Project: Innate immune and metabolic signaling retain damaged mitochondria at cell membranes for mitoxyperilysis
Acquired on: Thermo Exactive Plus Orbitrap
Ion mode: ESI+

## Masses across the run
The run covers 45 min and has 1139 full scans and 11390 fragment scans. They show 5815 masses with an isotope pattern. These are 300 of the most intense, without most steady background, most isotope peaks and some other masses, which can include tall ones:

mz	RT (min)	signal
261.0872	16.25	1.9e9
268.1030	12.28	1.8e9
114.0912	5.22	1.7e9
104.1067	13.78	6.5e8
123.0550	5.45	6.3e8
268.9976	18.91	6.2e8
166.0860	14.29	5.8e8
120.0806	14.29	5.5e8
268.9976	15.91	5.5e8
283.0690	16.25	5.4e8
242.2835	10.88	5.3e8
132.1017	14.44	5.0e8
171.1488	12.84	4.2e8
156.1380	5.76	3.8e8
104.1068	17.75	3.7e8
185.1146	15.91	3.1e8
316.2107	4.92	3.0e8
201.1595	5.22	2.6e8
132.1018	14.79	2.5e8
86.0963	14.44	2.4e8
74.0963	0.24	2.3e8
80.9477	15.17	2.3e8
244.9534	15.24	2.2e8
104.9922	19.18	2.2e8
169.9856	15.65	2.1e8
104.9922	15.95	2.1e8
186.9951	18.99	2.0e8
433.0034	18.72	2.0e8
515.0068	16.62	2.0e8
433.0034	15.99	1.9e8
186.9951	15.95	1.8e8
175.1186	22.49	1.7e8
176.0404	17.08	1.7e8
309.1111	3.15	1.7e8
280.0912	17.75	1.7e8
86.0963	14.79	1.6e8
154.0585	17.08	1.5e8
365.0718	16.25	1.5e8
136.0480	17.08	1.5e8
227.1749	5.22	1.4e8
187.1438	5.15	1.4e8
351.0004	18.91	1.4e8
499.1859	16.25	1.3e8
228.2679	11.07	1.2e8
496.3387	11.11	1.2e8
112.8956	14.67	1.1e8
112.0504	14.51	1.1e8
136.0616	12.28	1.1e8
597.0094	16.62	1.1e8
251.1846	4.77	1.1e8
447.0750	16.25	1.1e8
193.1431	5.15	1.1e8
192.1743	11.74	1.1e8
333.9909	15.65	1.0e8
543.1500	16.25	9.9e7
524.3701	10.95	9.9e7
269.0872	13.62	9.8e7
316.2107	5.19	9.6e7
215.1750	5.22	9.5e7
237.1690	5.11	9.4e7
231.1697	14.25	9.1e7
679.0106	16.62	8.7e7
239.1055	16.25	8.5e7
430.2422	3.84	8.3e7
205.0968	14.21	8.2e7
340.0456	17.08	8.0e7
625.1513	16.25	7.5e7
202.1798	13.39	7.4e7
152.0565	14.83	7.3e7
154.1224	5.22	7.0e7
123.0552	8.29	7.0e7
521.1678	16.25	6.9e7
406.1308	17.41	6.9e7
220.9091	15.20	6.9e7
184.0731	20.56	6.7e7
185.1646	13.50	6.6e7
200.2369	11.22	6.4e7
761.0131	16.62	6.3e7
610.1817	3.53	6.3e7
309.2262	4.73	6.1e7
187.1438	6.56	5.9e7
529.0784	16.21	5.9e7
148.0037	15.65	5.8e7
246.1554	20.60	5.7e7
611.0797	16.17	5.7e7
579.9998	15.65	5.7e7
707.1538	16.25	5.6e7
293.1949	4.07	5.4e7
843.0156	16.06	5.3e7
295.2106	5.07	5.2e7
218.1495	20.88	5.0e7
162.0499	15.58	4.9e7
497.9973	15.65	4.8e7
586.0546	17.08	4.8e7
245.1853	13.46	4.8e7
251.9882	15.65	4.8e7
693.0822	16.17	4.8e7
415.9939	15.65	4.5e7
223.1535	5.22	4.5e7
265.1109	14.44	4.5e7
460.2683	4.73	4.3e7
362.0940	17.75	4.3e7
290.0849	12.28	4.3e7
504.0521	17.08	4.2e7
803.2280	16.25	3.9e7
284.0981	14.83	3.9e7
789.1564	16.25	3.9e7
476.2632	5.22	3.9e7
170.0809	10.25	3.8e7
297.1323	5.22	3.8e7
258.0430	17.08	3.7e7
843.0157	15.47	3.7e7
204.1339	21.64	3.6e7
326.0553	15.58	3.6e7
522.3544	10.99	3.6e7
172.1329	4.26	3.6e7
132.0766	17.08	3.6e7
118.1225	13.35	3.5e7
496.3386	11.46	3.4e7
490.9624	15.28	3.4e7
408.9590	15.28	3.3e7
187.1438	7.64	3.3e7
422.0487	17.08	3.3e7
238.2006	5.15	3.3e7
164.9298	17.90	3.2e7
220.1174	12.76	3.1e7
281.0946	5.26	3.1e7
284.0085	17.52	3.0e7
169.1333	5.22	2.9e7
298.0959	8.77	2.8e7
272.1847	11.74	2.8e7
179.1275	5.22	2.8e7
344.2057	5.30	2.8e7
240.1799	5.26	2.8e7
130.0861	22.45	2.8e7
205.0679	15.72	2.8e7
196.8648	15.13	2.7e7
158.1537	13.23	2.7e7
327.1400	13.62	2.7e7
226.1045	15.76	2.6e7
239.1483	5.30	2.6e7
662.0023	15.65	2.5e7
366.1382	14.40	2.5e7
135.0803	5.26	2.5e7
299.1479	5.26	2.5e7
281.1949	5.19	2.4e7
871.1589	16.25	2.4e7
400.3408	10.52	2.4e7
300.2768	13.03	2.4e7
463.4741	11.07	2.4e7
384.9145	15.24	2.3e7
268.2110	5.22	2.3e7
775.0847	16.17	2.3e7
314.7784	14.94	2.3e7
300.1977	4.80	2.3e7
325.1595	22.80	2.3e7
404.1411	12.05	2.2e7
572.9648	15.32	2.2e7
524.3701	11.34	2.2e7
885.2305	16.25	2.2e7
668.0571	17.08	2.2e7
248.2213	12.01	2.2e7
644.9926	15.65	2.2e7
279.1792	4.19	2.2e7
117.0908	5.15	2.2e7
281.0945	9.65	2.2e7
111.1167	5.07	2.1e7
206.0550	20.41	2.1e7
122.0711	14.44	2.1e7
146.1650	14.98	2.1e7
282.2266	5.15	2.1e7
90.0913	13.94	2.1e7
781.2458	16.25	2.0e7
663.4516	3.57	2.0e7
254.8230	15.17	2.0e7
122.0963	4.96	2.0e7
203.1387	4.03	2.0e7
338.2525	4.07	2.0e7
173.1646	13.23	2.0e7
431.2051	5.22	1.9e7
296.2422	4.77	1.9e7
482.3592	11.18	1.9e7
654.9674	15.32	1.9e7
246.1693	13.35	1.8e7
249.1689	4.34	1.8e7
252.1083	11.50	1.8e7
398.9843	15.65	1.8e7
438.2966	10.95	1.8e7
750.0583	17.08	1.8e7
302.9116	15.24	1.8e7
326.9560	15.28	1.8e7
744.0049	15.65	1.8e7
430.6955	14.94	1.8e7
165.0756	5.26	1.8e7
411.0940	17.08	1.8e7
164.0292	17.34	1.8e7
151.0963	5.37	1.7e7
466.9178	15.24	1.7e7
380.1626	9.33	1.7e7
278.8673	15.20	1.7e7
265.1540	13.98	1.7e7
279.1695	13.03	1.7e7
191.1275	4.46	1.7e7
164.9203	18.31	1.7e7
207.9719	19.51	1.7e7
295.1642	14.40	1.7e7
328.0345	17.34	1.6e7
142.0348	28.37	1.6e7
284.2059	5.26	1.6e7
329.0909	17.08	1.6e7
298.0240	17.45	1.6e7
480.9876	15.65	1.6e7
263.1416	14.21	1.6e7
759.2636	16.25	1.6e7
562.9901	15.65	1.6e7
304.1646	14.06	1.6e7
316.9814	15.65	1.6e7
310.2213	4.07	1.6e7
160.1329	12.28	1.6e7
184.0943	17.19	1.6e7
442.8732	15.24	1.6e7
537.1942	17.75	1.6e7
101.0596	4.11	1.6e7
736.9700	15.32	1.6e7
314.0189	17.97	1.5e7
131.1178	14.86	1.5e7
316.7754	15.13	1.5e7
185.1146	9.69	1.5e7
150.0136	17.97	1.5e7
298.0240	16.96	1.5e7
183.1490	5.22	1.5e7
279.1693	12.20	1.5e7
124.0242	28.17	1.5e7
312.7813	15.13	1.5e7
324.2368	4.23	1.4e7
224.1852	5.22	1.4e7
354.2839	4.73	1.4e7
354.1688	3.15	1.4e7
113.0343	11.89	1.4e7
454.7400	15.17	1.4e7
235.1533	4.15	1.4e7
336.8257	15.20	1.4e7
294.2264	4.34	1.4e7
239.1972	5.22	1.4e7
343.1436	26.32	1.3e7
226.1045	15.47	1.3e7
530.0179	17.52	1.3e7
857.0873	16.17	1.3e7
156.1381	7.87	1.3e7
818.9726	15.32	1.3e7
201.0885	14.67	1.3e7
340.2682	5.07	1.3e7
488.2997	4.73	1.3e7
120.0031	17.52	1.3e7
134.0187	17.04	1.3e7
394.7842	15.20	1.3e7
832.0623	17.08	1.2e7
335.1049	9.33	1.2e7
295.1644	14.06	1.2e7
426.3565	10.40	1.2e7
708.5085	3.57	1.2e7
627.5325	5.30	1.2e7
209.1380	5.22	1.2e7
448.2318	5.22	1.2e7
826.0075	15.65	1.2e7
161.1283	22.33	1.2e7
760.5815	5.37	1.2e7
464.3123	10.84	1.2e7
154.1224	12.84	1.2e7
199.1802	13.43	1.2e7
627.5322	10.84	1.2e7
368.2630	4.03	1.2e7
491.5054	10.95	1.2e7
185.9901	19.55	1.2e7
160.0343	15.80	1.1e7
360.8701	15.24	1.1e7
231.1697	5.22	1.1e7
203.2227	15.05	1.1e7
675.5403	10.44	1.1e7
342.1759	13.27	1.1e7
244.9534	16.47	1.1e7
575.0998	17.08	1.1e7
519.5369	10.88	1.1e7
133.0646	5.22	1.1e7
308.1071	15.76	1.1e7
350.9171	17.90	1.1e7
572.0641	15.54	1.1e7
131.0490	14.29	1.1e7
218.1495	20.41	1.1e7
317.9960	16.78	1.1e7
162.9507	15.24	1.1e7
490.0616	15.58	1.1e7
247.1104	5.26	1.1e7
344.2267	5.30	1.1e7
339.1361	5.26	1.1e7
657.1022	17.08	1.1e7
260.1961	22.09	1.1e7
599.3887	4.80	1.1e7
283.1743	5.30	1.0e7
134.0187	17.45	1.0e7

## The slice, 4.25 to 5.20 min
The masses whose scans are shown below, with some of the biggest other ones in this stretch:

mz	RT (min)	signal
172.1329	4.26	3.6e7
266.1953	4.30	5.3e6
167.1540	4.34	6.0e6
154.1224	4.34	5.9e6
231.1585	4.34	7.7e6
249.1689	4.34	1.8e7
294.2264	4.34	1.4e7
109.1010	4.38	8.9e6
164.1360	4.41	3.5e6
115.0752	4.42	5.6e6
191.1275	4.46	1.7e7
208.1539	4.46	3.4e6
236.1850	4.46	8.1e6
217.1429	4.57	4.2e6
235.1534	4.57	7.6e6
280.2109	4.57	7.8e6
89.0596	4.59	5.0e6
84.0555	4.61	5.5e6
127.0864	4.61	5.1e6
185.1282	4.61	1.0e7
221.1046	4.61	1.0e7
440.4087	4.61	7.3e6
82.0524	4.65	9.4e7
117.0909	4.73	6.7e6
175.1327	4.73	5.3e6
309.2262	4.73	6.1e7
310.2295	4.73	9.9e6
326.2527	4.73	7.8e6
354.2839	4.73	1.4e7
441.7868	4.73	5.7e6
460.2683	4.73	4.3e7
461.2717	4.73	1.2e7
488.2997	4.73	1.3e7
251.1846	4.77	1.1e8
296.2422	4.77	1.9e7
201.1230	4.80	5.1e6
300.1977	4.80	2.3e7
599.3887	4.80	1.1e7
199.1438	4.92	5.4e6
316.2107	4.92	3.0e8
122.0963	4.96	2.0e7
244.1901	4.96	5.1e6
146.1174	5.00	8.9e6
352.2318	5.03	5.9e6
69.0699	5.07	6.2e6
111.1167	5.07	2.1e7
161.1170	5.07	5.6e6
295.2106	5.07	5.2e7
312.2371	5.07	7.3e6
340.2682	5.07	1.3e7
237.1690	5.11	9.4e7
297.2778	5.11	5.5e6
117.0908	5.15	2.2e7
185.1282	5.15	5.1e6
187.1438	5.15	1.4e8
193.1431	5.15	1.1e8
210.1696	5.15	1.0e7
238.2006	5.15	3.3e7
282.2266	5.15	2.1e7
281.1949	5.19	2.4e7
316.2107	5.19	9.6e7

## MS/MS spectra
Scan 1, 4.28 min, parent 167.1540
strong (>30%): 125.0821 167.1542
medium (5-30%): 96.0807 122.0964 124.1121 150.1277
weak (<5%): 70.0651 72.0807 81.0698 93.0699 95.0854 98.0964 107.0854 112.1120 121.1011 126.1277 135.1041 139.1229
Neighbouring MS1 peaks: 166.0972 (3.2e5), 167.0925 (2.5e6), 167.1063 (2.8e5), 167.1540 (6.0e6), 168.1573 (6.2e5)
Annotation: Best ion formula, uncertain: C10H19N2+.

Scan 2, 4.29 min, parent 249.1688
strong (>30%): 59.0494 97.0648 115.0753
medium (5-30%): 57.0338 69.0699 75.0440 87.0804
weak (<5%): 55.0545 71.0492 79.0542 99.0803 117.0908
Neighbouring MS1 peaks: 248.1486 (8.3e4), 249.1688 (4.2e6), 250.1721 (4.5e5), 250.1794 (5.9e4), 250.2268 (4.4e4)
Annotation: Likely formula C12H24O5 ([M+H]+, ion C12H25O5+). Likely class: Organooxygen compounds.
Assigned peaks:
  57.0338 = C3H5O+ (loss of C9H20O4)
  59.0494 = C3H7O+ (loss of C9H18O4)
  69.0699 = C5H9+ (loss of C7H16O5)
  75.0440 = C3H7O2+ (loss of C9H18O3)
  87.0804 = C5H11O+ (loss of C7H14O4)
  97.0648 = C6H9O+
  115.0753 = C6H11O2+ (loss of C6H14O3)

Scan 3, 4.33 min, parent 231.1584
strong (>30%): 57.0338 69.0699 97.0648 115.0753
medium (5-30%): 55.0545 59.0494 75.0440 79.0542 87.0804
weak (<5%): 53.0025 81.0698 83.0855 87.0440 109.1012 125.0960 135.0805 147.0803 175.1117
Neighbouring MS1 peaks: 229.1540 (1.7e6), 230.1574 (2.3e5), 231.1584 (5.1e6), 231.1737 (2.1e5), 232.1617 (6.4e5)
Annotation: Elutes with scan 2, and together they fit one molecule, C12H24O5, as [M+H]+ there and [M+H-H2O]+ here. That would make the ion C12H23O4+.
Assigned peaks:
  55.0545 = C4H7+ (loss of C8H16O4)
  57.0338 = C3H5O+ (loss of C9H18O3)
  59.0494 = C3H7O+ (loss of C9H16O3)
  69.0699 = C5H9+ (loss of C7H14O4)
  75.0440 = C3H7O2+ (loss of C9H16O2)
  79.0542 = C6H7+
  87.0804 = C5H11O+ (loss of C7H12O3)
  97.0648 = C6H9O+ (loss of C6H14O3)
  115.0753 = C6H11O2+ (loss of C6H12O2)

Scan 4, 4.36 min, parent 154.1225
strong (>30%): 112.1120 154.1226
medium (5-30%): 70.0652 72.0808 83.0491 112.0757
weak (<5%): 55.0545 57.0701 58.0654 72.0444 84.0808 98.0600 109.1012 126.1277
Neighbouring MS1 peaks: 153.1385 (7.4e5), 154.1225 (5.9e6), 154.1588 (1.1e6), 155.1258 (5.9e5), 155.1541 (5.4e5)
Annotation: Best ion formula, uncertain: C9H16NO+.
Assigned peaks:
  70.0652 = C4H8N+ (loss of C5H8O)
  72.0808 = C4H10N+ (loss of C5H6O)
  83.0491 = C5H7O+ (loss of C4H9N)
  112.0757 = C6H10NO+ (loss of C3H6)
  112.1120 = C7H14N+ (loss of C2H2O)
  154.1226 = precursor

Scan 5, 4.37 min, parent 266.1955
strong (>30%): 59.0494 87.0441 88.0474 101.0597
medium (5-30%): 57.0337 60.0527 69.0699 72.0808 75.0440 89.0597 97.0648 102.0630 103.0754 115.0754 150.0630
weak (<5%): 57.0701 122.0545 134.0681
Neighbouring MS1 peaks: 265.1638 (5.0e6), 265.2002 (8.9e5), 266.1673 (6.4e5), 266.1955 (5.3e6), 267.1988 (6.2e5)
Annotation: Elutes with scan 2, and together they fit one molecule, C12H24O5, as [M+H]+ there and [M+NH4]+ here. That would make the ion C12H28NO5+.
Assigned peaks:
  57.0337 = C3H5O+
  57.0701 = C4H9+
  59.0494 = C3H7O+
  69.0699 = C5H9+
  75.0440 = C3H7O2+ (loss of C9H21NO3)
  87.0441 = C4H7O2+
  89.0597 = C4H9O2+ (loss of C8H19NO3)
  97.0648 = C6H9O+
  101.0597 = C5H9O2+
  103.0754 = C5H11O2+ (loss of C7H17NO3)
  115.0754 = C6H11O2+

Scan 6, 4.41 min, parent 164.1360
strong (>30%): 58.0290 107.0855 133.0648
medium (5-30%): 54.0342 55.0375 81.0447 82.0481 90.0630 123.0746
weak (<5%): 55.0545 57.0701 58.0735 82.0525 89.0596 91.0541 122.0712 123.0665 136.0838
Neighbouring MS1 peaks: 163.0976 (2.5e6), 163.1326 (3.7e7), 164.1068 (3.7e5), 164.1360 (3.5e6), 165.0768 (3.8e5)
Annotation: No annotation.

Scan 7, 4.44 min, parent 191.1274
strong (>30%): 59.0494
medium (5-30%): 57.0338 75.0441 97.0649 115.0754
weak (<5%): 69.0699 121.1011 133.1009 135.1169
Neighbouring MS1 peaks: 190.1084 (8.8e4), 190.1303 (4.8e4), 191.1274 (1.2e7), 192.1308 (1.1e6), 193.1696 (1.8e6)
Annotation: Likely formula C9H18O4 ([M+H]+, ion C9H19O4+).
Assigned peaks:
  57.0338 = C3H5O+ (loss of C6H14O3)
  59.0494 = C3H7O+ (loss of C6H12O3)
  75.0441 = C3H7O2+ (loss of C6H12O2)
  97.0649 = C6H9O+
  115.0754 = C6H11O2+ (loss of C3H8O2)

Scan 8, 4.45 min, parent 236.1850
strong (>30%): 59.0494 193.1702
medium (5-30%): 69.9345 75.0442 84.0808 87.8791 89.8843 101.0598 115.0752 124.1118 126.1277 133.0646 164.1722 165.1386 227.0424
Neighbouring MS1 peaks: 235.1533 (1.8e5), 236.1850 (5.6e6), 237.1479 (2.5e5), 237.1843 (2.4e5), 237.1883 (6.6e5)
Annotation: Best ion formula, uncertain: C11H26NO4+. This scan alone may not settle the call.

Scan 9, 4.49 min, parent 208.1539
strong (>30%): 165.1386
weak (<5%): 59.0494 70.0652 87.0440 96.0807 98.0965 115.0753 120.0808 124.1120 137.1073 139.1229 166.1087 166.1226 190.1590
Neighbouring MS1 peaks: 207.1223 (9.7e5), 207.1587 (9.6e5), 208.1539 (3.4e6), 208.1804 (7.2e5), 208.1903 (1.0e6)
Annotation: Comes out with scan 7, and together they fit one molecule, C9H18O4, as [M+H]+ there and [M+NH4]+ here. So this ion is probably C9H22NO4+.

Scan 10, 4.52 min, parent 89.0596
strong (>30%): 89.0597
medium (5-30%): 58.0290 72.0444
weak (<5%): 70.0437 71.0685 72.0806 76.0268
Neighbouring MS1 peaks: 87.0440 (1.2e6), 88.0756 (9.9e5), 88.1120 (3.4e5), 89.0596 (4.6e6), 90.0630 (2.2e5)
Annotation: Best ion formula, uncertain: C4H9O2+. Another ion of the same compound would help confirm this.

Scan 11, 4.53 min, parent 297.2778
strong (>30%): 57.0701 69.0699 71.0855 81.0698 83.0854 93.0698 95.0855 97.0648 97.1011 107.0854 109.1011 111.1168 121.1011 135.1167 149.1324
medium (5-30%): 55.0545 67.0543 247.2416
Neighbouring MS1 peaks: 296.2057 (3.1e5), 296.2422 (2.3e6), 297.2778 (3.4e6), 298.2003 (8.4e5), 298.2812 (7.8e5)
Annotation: A weak lead: FA 18:1 methyl ester, C19H36O2, [M+H]+.
Assigned peaks:
  55.0545 = C4H7+
  57.0701 = C4H9+
  67.0543 = C5H7+
  69.0699 = C5H9+
  71.0855 = C5H11+
  81.0698 = C6H9+
  83.0854 = C6H11+
  93.0698 = C7H9+
  95.0855 = C7H11+
  97.0648 = C6H9O+
  97.1011 = C7H13+
  107.0854 = C8H11+
  109.1011 = C8H13+ (loss of C11H24O2)
  111.1168 = C8H15+ (loss of C11H22O2)
  121.1011 = C9H13+
  135.1167 = C10H15+
  149.1324 = C11H17+
  247.2416 = C18H31+

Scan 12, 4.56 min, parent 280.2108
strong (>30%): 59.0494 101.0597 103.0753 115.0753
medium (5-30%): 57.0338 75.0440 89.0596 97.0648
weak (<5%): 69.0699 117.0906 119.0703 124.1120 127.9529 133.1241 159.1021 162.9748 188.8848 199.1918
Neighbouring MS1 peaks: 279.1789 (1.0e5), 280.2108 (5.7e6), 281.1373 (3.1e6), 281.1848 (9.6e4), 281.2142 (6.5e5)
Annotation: Ion formula C13H30NO5+; adduct and structure open.
Assigned peaks:
  57.0338 = C3H5O+
  59.0494 = C3H7O+
  75.0440 = C3H7O2+
  89.0596 = C4H9O2+ (loss of C9H21NO3)
  97.0648 = C6H9O+
  101.0597 = C5H9O2+
  103.0753 = C5H11O2+ (loss of C8H19NO3)
  115.0753 = C6H11O2+
  119.0703 = C5H11O3+ (loss of C8H19NO2)

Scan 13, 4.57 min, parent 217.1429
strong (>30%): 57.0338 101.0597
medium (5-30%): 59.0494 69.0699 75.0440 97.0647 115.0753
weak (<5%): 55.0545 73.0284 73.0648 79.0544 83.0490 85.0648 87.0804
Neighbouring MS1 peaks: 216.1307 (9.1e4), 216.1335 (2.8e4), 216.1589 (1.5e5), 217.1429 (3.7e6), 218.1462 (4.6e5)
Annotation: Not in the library, but it fragments like Ethylene glycol diglycidyl ether (C(COCC1CO1)OCC1CO1) offset by +42.0470 = +C3H6. (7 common, 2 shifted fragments) Ion C11H21O4+, neutral C11H20O4. The link is tentative.
Assigned peaks:
  55.0545 = C4H7+ (loss of C7H14O4)
  57.0338 = C3H5O+ (loss of C8H16O3)
  59.0494 = C3H7O+ (loss of C8H14O3)
  73.0284 = C3H5O2+ (loss of C8H16O2)
  73.0648 = C4H9O+ (loss of C7H12O3)
  75.0440 = C3H7O2+ (loss of C8H14O2)
  83.0490 = C5H7O+ (loss of C6H14O3)
  97.0647 = C6H9O+ (loss of C5H12O3)
  101.0597 = C5H9O2+ (loss of C6H12O2)
  115.0753 = C6H11O2+ (loss of C5H10O2)

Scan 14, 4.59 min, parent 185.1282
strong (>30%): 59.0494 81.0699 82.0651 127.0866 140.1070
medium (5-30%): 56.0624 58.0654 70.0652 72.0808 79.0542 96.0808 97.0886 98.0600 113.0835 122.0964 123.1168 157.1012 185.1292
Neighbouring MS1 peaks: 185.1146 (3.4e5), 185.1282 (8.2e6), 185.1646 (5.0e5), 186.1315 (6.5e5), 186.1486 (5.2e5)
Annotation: Likely formula C9H16N2O2 ([M+H]+, ion C9H17N2O2+).
Assigned peaks:
  58.0654 = C3H8N+ (loss of C6H9NO2)
  59.0494 = C3H7O+ (loss of C6H10N2O)
  70.0652 = C4H8N+ (loss of C5H9NO2)
  72.0808 = C4H10N+ (loss of C5H7NO2)
  79.0542 = C6H7+ (loss of C3H10N2O2)
  81.0699 = C6H9+ (loss of C3H8N2O2)
  82.0651 = C5H8N+ (loss of C4H9NO2)
  96.0808 = C6H10N+ (loss of C3H7NO2)
  98.0600 = C5H8NO+ (loss of C4H9NO)
  122.0964 = C8H12N+ (loss of CH5NO2)
  127.0866 = C6H11N2O+ (loss of C3H6O)
  140.1070 = C8H14NO+ (loss of CH3NO)
  185.1292 = precursor

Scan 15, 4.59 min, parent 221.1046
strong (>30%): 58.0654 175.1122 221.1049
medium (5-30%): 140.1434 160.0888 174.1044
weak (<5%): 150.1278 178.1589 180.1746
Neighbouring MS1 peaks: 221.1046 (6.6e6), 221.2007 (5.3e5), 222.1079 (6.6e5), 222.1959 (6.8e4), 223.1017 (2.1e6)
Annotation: Low-mass fragments fit 140.1434 C9H18N+, 58.0654 C3H8N+. Tentative formulas, best first: C9H18ClN2O2+, score 0.28.

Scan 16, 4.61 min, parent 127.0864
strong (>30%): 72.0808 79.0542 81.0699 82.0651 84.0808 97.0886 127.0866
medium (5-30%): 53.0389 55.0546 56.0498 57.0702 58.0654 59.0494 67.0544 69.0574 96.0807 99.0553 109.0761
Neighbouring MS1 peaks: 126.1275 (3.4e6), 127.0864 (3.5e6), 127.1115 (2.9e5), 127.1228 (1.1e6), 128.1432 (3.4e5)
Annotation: Ion formula C6H11N2O+; adduct and structure open.
Assigned peaks:
  53.0389 = C4H5+ (loss of C2H6N2O)
  55.0546 = C4H7+ (loss of C2H4N2O)
  56.0498 = C3H6N+ (loss of C3H5NO)
  57.0702 = C4H9+ (loss of C2H2N2O)
  58.0654 = C3H8N+ (loss of C3H3NO)
  59.0494 = C3H7O+ (loss of C3H4N2)
  67.0544 = C5H7+ (loss of CH4N2O)
  72.0808 = C4H10N+ (loss of C2HNO)
  82.0651 = C5H8N+ (loss of CH3NO)
  84.0808 = C5H10N+ (loss of HNCO)
  99.0553 = C4H7N2O+ (loss of C2H4)
  109.0761 = C6H9N2+ (loss of H2O)
  127.0866 = precursor

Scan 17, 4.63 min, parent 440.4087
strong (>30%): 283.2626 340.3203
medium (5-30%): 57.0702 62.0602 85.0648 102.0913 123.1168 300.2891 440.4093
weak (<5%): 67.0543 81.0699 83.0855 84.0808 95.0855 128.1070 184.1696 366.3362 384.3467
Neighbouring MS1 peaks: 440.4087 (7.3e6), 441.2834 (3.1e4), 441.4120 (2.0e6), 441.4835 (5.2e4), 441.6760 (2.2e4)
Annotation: Likely formula C27H53NO3 ([M+H]+, ion C27H54NO3+). Likely class: Fatty Acyls.
Possible structures for C27H53NO3 [M+H]+ (probability):
  CCCCCCCCCCCCCCCC(=O)OCCN1C(C)(C)CC(O)CC1(C)C (in silico): 20%
  other: 80%
Assigned peaks:
  57.0702 = C4H9+
  62.0602 = C2H8NO+
  84.0808 = C5H10N+
  85.0648 = C5H9O+
  102.0913 = C5H12NO+
  123.1168 = C9H15+
  283.2626 = C18H35O2+ (loss of C9H19NO)
  300.2891 = C18H38NO2+ (loss of C9H16O)
  340.3203 = C21H42NO2+ (loss of C6H12O)
  440.4093 = precursor

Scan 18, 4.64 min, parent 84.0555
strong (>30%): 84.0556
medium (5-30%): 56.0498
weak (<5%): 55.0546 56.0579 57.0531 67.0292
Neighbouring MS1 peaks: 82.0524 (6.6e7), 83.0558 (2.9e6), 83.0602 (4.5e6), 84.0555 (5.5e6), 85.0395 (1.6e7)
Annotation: Likely formula C3H5N3 ([M+H]+, ion C3H6N3+).

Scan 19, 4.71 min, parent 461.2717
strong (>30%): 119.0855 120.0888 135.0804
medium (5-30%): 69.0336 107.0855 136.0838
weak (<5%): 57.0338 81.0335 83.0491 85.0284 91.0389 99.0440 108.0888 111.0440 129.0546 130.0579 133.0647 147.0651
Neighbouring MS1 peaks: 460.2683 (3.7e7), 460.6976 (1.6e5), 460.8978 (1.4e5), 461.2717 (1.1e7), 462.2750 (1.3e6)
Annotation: Low-mass fragments fit 135.0804 C9H11O+, 119.0855 C9H11+, 107.0855 C8H11+, 69.0336 C4H5O+.

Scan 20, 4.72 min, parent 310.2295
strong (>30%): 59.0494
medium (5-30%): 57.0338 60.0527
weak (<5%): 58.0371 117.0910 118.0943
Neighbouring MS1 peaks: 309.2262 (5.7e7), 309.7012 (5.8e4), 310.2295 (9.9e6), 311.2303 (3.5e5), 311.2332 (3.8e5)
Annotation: Likely formula C15H32O6 ([M+H]+, ion C15H33O6+). Likely class: Organooxygen compounds. The selected precursor is its M+1 isotope peak.

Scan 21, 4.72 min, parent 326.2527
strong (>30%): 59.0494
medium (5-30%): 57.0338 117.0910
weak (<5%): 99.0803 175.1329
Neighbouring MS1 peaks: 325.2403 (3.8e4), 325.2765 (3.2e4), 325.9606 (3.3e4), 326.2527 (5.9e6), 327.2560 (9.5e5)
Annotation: [M+NH4]+ of C15H32O6, probably PPG (5), CC(O)COC(C)COC(C)COC(C)COC(C)CO. Likely class: Organooxygen compounds.
Possible structures for C15H32O6 [M+NH4]+ (probability):
  PPG (5), CC(O)COC(C)COC(C)COC(C)COC(C)CO: 70%
  OCCCOCCCOCCCOCCCOCCCO: 9%
  CC(O)COCC(C)OC(C)COCC(C)OC(C)CO: 3%
  other: 18%
Assigned peaks:
  57.0338 = C3H5O+
  59.0494 = C3H7O+
  117.0910 = C6H13O2+

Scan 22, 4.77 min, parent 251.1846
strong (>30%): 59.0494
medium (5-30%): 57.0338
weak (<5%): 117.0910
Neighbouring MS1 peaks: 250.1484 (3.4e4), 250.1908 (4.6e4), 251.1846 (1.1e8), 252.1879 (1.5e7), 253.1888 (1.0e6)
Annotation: [M+H]+ of C12H26O5; best candidate, uncertain: Tetrapropylene glycol, CC(O)COC(C)COC(C)COC(C)CO. Likely class: Organooxygen compounds.
Possible structures for C12H26O5 [M+H]+ (probability):
  Tetrapropylene glycol, CC(O)COC(C)COC(C)COC(C)CO: 53%
  CC(O)COCC(C)OC(C)COCC(C)O: 7%
  1-[2-[2-(2-hydroxypropoxy)propoxy]propoxy]propan-2-ol, CC(O)COCC(C)OCC(C)OCC(C)O: 6%
  3-[3-[3-(3-hydroxypropoxy)propoxy]propoxy]propan-1-ol, OCCCOCCCOCCCOCCCO: 4%
  other: 30%
Assigned peaks:
  57.0338 = C3H5O+
  59.0494 = C3H7O+ (loss of C9H20O4)
  117.0910 = C6H13O2+ (loss of C6H14O3)

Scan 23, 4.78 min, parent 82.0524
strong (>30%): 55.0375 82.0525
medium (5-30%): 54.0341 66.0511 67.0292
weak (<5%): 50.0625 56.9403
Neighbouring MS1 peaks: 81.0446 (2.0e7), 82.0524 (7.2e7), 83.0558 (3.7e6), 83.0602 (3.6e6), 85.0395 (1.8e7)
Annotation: Low-mass fragments fit 67.0292 C3H3N2+, 54.0341 C3H4N+.

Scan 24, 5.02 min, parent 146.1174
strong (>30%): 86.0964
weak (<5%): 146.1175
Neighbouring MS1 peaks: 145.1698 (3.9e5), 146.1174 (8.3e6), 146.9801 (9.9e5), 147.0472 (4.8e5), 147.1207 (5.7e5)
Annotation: Ion formula C7H16NO2+; adduct and structure open. Likely class: Carboxylic acids and derivatives. This scan alone may not settle the call.
Assigned peaks:
  86.0964 = C5H12N+ (loss of C2H4O2)
  146.1175 = precursor

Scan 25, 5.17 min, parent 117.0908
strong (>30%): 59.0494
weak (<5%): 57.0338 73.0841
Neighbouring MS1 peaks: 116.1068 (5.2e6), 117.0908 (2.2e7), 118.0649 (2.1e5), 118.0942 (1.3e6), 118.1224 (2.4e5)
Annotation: Ion formula C6H13O2+; adduct and structure open.
Assigned peaks:
  59.0494 = C3H7O+ (loss of C3H6O)

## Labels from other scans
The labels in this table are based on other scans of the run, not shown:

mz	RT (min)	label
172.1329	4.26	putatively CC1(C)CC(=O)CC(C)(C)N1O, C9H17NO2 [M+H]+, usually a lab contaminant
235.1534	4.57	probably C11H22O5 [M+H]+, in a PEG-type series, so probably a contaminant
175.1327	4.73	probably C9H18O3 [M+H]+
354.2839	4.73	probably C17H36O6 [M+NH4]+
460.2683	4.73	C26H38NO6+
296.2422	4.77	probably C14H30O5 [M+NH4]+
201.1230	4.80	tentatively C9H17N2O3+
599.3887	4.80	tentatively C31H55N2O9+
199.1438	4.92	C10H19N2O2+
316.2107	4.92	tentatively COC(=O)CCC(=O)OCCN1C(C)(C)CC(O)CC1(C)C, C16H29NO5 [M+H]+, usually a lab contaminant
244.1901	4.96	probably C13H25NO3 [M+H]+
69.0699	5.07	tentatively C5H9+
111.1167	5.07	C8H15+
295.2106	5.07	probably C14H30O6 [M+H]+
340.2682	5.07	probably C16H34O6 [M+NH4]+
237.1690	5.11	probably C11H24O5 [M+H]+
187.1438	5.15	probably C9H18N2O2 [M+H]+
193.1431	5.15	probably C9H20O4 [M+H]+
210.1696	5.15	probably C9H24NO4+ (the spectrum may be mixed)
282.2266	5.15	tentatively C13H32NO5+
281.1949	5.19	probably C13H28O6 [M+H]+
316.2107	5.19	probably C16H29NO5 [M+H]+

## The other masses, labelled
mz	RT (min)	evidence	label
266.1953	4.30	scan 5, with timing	probably [M+NH4]+ of the molecule that gives 249.1689 (C12H24O5), in a PEG-type series, so probably a contaminant
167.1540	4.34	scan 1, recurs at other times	tentatively C10H19N2+ (perhaps background, or a peak's tail)
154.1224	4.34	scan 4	tentatively C9H16NO+
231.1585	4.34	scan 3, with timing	probably [M+H-H2O]+ of the molecule that gives 249.1689 (C12H24O5), in a PEG-type series, so probably a contaminant
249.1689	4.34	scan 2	probably C12H24O5 [M+H]+, in a PEG-type series, so probably a contaminant
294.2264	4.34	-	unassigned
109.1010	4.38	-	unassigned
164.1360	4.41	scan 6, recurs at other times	unassigned (perhaps background, or a peak's tail)
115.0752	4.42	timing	probably an in-source fragment of the molecule that gives 191.1275 (C9H18O4), in a PEG-type series, so probably a contaminant
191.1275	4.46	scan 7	probably C9H18O4 [M+H]+, in a PEG-type series, so probably a contaminant
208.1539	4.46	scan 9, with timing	probably [M+NH4]+ of the molecule that gives 191.1275 (C9H18O4), in a PEG-type series, so probably a contaminant
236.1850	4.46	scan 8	tentatively C11H26NO4+
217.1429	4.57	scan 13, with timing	probably [M+H-H2O]+ of the molecule that gives 235.1534 (C11H22O5), in a PEG-type series, so probably a contaminant
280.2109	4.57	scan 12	C13H30NO5+
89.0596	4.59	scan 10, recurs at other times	tentatively C4H9O2+ (perhaps background, or a peak's tail)
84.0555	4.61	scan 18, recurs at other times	probably C3H5N3 [M+H]+ (perhaps background, or a peak's tail)
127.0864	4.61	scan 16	C6H11N2O+
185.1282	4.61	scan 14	probably C9H16N2O2 [M+H]+
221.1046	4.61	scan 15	unassigned
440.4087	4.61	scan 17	probably C27H53NO3 [M+H]+
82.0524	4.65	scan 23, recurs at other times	unassigned (perhaps background, or a peak's tail)
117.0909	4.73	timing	probably an in-source fragment of the molecule that gives 326.2527 (likely PPG (5)), usually a lab contaminant
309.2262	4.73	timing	probably [M+H]+ of the molecule that gives 326.2527 (likely PPG (5)), usually a lab contaminant
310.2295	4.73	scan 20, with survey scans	probably an isotope peak of 309.2262
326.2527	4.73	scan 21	likely PPG (5), C15H32O6 [M+NH4]+, usually a lab contaminant
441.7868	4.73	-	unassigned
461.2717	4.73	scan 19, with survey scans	probably an isotope peak of 460.2683
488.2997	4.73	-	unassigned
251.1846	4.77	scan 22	tentatively Tetrapropylene glycol, C12H26O5 [M+H]+, usually a lab contaminant
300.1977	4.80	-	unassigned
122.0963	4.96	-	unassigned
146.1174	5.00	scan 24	probably C7H16NO2+
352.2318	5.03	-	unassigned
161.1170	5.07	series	probably an ethoxylated polymer, one of a series 44.026 Da apart in neutral mass
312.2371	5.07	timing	probably [M+NH4]+ of the molecule that gives 295.2106 (C14H30O6)
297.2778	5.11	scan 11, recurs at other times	tentatively FA 18:1 methyl ester, C19H36O2 [M+H]+ (perhaps background, or a peak's tail)
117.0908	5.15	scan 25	C6H13O2+, in a PEG-type series, so probably a contaminant
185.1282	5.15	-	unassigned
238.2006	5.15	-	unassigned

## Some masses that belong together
- At 4.34 min, 3 masses probably come from one molecule, C12H24O5, in a PEG-type series, so probably a contaminant: 249.1689 [M+H]+, 266.1953 [M+NH4]+ and 231.1585 [M+H-H2O]+.
- At 4.46 min, 3 masses probably come from one molecule, C9H18O4, in a PEG-type series, so probably a contaminant: 191.1275 [M+H]+, 208.1539 [M+NH4]+ and 115.0752 fragment.
- At 4.57 min, 2 masses probably come from one molecule, C11H22O5, in a PEG-type series, so probably a contaminant: 235.1534 [M+H]+ and 217.1429 [M+H-H2O]+.
- At 4.73 min, 3 masses probably come from one molecule, likely PPG (5) (C15H32O6), usually a lab contaminant: 326.2527 [M+NH4]+, 309.2262 [M+H]+ and 117.0909 fragment.
- At 5.07 min, 2 masses probably come from one molecule, C14H30O6: 295.2106 [M+H]+ and 312.2371 [M+NH4]+.